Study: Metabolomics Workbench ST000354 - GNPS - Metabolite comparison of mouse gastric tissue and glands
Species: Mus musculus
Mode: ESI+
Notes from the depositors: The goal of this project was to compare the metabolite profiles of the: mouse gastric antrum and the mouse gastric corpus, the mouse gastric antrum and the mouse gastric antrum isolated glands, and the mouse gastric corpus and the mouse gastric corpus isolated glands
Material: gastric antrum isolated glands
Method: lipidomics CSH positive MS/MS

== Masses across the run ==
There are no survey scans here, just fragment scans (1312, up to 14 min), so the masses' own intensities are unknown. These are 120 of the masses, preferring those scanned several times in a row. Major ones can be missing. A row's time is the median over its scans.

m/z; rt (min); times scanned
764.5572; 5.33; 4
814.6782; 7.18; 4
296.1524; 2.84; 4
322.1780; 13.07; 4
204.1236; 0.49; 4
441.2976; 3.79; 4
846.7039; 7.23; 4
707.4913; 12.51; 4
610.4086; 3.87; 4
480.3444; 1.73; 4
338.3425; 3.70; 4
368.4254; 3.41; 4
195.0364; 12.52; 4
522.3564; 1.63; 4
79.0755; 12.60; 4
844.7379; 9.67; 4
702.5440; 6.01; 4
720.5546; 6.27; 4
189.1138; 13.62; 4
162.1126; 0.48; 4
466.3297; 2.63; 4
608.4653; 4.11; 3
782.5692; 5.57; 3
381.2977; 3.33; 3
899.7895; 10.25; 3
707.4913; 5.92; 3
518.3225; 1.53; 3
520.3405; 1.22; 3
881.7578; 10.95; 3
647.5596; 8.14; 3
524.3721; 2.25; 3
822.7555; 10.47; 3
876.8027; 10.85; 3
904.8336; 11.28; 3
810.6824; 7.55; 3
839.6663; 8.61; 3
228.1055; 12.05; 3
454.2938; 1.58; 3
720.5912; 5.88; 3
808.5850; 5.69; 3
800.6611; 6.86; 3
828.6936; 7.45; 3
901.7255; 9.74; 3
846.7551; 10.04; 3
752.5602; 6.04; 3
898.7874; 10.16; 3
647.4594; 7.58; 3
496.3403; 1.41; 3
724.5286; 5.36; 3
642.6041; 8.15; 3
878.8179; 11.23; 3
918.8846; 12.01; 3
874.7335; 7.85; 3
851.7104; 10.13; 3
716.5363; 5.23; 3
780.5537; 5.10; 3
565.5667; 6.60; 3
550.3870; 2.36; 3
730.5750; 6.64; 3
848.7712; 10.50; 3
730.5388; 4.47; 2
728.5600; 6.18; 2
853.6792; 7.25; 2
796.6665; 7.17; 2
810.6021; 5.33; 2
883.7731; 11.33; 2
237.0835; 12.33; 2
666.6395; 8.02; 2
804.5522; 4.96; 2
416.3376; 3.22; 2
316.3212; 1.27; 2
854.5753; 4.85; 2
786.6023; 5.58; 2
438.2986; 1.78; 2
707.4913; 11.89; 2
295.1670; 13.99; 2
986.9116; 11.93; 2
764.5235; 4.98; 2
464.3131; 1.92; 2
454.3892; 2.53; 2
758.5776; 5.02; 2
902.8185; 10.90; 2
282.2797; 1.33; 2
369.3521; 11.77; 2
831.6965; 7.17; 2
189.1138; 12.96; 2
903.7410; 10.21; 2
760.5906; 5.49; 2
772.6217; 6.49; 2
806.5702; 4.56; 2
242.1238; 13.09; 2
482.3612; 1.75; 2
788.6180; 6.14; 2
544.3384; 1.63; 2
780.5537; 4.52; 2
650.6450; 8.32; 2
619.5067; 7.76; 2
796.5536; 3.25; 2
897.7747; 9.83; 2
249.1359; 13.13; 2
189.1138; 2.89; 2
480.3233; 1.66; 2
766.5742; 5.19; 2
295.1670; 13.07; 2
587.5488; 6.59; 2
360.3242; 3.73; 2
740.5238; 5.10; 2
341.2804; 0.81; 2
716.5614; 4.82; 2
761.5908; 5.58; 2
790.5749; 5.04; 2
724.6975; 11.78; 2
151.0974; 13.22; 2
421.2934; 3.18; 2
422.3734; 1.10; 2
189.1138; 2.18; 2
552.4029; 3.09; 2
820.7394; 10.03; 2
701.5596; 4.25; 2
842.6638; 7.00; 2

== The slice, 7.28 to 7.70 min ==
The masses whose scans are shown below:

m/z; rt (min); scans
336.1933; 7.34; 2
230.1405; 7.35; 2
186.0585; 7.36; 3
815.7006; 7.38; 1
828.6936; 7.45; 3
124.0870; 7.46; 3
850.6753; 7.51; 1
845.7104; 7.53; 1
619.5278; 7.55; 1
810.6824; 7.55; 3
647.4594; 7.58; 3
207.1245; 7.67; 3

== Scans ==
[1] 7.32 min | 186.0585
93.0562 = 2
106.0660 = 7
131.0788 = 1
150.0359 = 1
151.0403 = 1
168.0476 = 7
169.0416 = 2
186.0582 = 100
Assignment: Ion C8H12NO2S+, likely [M+H]+ of C8H11NO2S; structure open. Class: Pyridines and derivatives. A better scan would help confirm this.
Fragment ions:
  186.0582 = precursor
  168.0476 = C8H10NOS+ (loss of H2O)
  106.0660 = C7H8N+ (loss of CH4O2S)
  93.0562 = C6H7N+•

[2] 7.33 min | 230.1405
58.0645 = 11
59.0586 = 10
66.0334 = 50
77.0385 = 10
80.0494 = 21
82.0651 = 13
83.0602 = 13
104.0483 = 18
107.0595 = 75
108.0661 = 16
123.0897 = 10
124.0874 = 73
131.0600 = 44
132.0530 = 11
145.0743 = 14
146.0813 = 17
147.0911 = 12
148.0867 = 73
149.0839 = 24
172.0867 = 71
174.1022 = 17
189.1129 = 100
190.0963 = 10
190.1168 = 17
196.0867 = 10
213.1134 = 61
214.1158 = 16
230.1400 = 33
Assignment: Ion formula probably C12H16N5+.
Fragment ions:
  230.1400 = precursor
  213.1134 = C12H13N4+ (loss of NH3)
  189.1129 = C10H13N4+ (loss of C2H3N)
  174.1022 = C10H12N3+ (loss of C2H4N2)
  172.0867 = C10H10N3+ (loss of C2H6N2)
  148.0867 = C8H10N3+ (loss of C4H6N2)
  147.0911 = C9H11N2+ (loss of C3H5N3)
  131.0600 = C8H7N2+ (loss of C4H9N3)
  124.0874 = C6H10N3+
  107.0595 = C6H7N2+
  83.0602 = C4H7N2+
  82.0651 = C5H8N+
  80.0494 = C5H6N+
  77.0385 = C6H5+
  66.0334 = C4H4N+
  58.0645 = C3H8N+

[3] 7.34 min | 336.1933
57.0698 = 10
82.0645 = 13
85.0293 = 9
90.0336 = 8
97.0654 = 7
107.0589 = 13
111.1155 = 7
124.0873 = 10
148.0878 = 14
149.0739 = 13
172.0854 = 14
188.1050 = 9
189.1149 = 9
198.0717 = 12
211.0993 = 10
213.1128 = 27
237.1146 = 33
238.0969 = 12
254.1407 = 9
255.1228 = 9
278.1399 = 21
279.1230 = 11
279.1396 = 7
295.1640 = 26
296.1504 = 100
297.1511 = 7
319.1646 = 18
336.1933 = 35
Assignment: Low-mass fragments fit 90.0336 C6H4N+, 82.0645 C5H8N+, 57.0698 C4H9+.

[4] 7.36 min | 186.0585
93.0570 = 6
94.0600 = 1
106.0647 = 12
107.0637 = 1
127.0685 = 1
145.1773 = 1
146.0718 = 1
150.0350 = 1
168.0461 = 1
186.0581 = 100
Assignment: Ion C8H12NO2S+, likely [M+H]+ of C8H11NO2S; structure open.
Fragment ions:
  186.0581 = precursor
  106.0647 = C7H8N+ (loss of CH4O2S)
  93.0570 = C6H7N+•

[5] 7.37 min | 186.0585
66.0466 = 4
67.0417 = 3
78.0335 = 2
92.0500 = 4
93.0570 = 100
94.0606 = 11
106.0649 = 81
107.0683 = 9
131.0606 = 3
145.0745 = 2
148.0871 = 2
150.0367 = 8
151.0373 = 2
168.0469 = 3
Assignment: Ion C8H12NO2S+, likely [M+H]+ of C8H11NO2S; structure open. Class: Pyridines and derivatives.
Fragment ions:
  150.0367 = C8H8NS+ (loss of 2 H2O)
  106.0649 = C7H8N+ (loss of CH4O2S)
  93.0570 = C6H7N+•
  92.0500 = C6H6N+ (loss of C2H6O2S)

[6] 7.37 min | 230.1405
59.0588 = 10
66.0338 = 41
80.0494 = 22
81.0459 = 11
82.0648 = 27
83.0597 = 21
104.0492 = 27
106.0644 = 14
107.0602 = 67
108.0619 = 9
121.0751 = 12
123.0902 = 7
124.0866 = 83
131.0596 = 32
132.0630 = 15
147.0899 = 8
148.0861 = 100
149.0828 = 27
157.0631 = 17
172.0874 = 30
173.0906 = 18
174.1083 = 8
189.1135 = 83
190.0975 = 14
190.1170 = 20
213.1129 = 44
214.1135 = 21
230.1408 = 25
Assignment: Ion formula probably C12H16N5+.
Fragment ions:
  230.1408 = precursor
  213.1129 = C12H13N4+ (loss of NH3)
  189.1135 = C10H13N4+ (loss of C2H3N)
  172.0874 = C10H10N3+ (loss of C2H6N2)
  157.0631 = C9H7N3+•
  149.0828 = C7H9N4+ (loss of C5H7N)
  148.0861 = C8H10N3+ (loss of C4H6N2)
  131.0596 = C8H7N2+ (loss of C4H9N3)
  124.0866 = C6H10N3+
  121.0751 = C7H9N2+
  107.0602 = C6H7N2+
  106.0644 = C7H8N+
  104.0492 = C7H6N+
  83.0597 = C4H7N2+
  82.0648 = C5H8N+
  80.0494 = C5H6N+
  66.0338 = C4H4N+

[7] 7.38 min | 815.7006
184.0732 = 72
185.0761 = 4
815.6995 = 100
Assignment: Ion C47H96N2O6P+, likely [M+H]+ of C47H95N2O6P; structure open. Class: Sphingolipids.
Fragment ions:
  815.6995 = precursor
  184.0732 = C5H15NO4P+

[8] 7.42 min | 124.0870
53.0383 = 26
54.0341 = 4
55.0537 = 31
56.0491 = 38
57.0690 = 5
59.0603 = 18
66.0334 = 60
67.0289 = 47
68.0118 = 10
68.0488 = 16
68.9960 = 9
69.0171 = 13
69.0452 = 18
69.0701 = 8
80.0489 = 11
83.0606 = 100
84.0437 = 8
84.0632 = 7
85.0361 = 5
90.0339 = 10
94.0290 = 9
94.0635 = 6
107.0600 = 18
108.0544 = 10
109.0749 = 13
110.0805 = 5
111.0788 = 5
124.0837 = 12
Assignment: The ion is C6H10N3+. Class: Diazines.
Fragment ions:
  107.0600 = C6H7N2+ (loss of NH3)
  83.0606 = C4H7N2+ (loss of C2H3N)
  80.0489 = C5H6N+ (loss of CH4N2)
  69.0701 = C5H9+ (loss of CHN3)
  69.0452 = C3H5N2+ (loss of C3H5N)
  68.0488 = C4H6N+ (loss of C2H4N2)
  67.0289 = C3H3N2+ (loss of C3H7N)
  66.0334 = C4H4N+ (loss of C2H6N2)
  59.0603 = C2H7N2+ (loss of C4H3N)
  57.0690 = C4H9+ (loss of C2HN3)
  56.0491 = C3H6N+ (loss of C3H4N2)
  55.0537 = C4H7+ (loss of C2H3N3)
  54.0341 = C3H4N+ (loss of C3H6N2)
  53.0383 = C4H5+ (loss of C2H5N3)

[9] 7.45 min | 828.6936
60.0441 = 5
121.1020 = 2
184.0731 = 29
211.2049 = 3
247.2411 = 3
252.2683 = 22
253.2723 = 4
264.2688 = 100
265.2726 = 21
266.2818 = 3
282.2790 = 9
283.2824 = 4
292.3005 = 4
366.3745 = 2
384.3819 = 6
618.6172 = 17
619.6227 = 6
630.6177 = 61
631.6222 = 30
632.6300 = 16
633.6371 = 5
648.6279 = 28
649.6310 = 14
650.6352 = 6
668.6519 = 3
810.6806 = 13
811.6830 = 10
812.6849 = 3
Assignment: Ion C48H94NO9+, likely [M+H]+ of C48H93NO9; structure open. Class: Sphingolipids.
Possible structures for C48H93NO9 [M+H]+ (probability):
  CCCCCCCCCCCCCC=CC(O)C(COC1OC(CO)C(O)C(O)C1O)NC(=O)OCCCCCCCCCCCCCCCCCCCCCCC (0.07)
  other (0.93)
Fragment ions:
  810.6806 = C48H92NO8+ (loss of H2O)
  648.6279 = C42H82NO3+
  630.6177 = C42H80NO2+
  618.6172 = C41H80NO2+
  384.3819 = C24H50NO2+
  292.3005 = C20H38N+
  282.2790 = C18H36NO+
  264.2688 = C18H34N+
  252.2683 = C17H34N+
  60.0441 = C2H6NO+

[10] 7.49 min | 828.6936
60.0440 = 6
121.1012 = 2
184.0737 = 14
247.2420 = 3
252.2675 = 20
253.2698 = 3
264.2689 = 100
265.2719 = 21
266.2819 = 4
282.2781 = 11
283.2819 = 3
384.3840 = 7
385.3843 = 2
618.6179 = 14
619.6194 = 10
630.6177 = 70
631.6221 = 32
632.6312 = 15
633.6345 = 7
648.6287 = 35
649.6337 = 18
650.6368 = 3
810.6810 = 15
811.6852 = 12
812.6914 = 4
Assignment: Ion C48H94NO9+, likely [M+H]+ of C48H93NO9; structure open. Class: Sphingolipids.
Possible structures for C48H93NO9 [M+H]+ (probability):
  CCCCCCCCCCCCCC=CC(O)C(COC1OC(CO)C(O)C(O)C1O)NC(=O)OCCCCCCCCCCCCCCCCCCCCCCC (0.07)
  other (0.93)
Fragment ions:
  810.6810 = C48H92NO8+ (loss of H2O)
  648.6287 = C42H82NO3+
  632.6312 = C42H82NO2+
  630.6177 = C42H80NO2+
  619.6194 = C45H79+
  618.6179 = C41H80NO2+
  384.3840 = C24H50NO2+
  282.2781 = C18H36NO+
  264.2689 = C18H34N+
  252.2675 = C17H34N+
  60.0440 = C2H6NO+

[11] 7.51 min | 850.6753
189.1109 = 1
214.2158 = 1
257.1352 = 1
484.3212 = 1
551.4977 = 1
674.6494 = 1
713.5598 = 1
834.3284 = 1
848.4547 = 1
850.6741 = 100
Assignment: Elutes with scan 9, and the two masses fit one molecule, C48H93NO9, as [M+H]+ there and [M+Na]+ here. That would make the ion C48H93NNaO9+.

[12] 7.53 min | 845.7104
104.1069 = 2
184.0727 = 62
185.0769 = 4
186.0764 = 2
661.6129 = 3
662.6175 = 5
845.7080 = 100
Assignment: The ion is C48H98N2O7P+.
Fragment ions:
  845.7080 = precursor
  661.6129 = C43H81O4+
  184.0727 = C5H15NO4P+

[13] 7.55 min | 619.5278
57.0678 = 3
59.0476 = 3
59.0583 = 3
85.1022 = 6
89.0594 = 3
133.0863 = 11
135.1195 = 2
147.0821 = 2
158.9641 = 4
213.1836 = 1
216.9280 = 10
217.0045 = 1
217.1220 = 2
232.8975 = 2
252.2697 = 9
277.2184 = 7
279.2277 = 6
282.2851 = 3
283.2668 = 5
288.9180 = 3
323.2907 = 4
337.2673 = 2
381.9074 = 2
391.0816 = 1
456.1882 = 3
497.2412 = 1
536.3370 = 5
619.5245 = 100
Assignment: Low-mass fragments fit 133.0863 C6H13O3+, 89.0594 C4H9O2+.

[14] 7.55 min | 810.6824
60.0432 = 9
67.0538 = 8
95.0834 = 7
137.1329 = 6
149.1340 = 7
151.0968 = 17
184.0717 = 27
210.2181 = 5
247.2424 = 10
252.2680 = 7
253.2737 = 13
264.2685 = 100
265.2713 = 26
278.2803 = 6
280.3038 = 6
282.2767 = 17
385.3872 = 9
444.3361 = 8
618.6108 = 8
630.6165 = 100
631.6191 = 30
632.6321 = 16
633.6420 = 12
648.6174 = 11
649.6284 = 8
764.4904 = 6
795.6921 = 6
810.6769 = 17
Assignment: hexosylceramide; HexCer 18:1;O2/24:1; C48H91NO8; [M+H]+.
Fragment ions:
  810.6769 = precursor
  649.6284 = C46H81O+
  648.6174 = C46H80O+•
  632.6321 = C42H82NO2+
  630.6165 = C42H80NO2+
  264.2685 = C18H34N+
  252.2680 = C17H34N+
  247.2424 = C18H31+
  151.0968 = C6H15O4+
  137.1329 = C10H17+
  67.0538 = C5H7+

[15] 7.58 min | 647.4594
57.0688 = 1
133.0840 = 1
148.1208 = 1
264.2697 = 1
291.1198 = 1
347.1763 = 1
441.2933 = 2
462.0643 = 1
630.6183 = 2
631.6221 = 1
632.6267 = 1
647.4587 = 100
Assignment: The ion is C42H64O3P+. A better scan would help confirm this.

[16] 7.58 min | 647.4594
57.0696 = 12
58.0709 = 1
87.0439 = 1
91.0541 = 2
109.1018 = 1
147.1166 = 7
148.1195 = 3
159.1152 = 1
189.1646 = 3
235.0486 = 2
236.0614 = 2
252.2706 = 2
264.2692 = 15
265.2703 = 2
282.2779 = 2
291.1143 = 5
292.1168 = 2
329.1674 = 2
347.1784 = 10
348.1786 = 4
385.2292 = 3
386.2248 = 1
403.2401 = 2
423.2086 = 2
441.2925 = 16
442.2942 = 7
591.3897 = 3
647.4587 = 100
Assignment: Ion C42H64O3P+, likely [M+H]+ of C42H63O3P; structure open. Class: Benzene and substituted derivatives.
Fragment ions:
  647.4587 = precursor
  423.2086 = C26H32O3P+
  403.2401 = C24H36O3P+
  347.1784 = C27H23+
  291.1143 = C16H20O3P+
  189.1646 = C14H21+
  147.1166 = C11H15+
  109.1018 = C8H13+
  91.0541 = C7H7+
  57.0696 = C4H9+

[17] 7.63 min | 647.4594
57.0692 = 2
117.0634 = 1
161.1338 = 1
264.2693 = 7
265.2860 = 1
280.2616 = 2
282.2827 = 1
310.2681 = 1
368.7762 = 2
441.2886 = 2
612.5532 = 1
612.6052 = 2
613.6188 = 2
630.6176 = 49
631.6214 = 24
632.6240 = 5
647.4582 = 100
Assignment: The ion is C42H64O3P+. A better scan would help confirm this.

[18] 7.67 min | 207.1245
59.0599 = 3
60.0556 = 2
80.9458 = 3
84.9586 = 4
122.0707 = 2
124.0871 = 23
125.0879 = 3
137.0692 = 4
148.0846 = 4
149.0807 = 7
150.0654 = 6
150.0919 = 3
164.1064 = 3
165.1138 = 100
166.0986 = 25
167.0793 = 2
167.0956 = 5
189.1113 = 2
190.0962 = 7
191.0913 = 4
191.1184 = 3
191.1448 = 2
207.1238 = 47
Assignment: Ion C10H15N4O+, likely [M+H]+ of C10H14N4O; structure open.
Fragment ions:
  207.1238 = precursor
  165.1138 = C8H13N4+ (loss of C2H2O)
  150.0654 = C7H8N3O+ (loss of C3H7N)
  124.0871 = C6H10N3+ (loss of C4H5NO)

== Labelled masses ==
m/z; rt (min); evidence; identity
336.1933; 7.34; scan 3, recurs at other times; unknown (perhaps background, or a peak's tail)
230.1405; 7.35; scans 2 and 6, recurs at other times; tentatively C12H16N5+ (perhaps background, or a peak's tail)
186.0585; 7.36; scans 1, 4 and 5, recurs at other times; probably C8H11NO2S [M+H]+ (perhaps background, or a peak's tail)
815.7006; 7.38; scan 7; probably C47H95N2O6P [M+H]+
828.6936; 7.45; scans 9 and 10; probably C48H93NO9 [M+H]+
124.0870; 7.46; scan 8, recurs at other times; C6H10N3+ (perhaps background, or a peak's tail)
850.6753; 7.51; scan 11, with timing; probably [M+Na]+ of the molecule that gives 828.6936 (C48H93NO9)
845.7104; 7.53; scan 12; C48H98N2O7P+
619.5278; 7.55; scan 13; unknown
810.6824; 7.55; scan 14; HexCer 18:1;O2/24:1, C48H91NO8 [M+H]+
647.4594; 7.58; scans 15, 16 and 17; probably C42H63O3P [M+H]+
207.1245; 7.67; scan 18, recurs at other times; probably C10H14N4O [M+H]+ (perhaps background, or a peak's tail)

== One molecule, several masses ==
- At 7.45 min, 2 masses probably come from one molecule, C48H93NO9: 828.6936 [M+H]+ and 850.6753 [M+Na]+.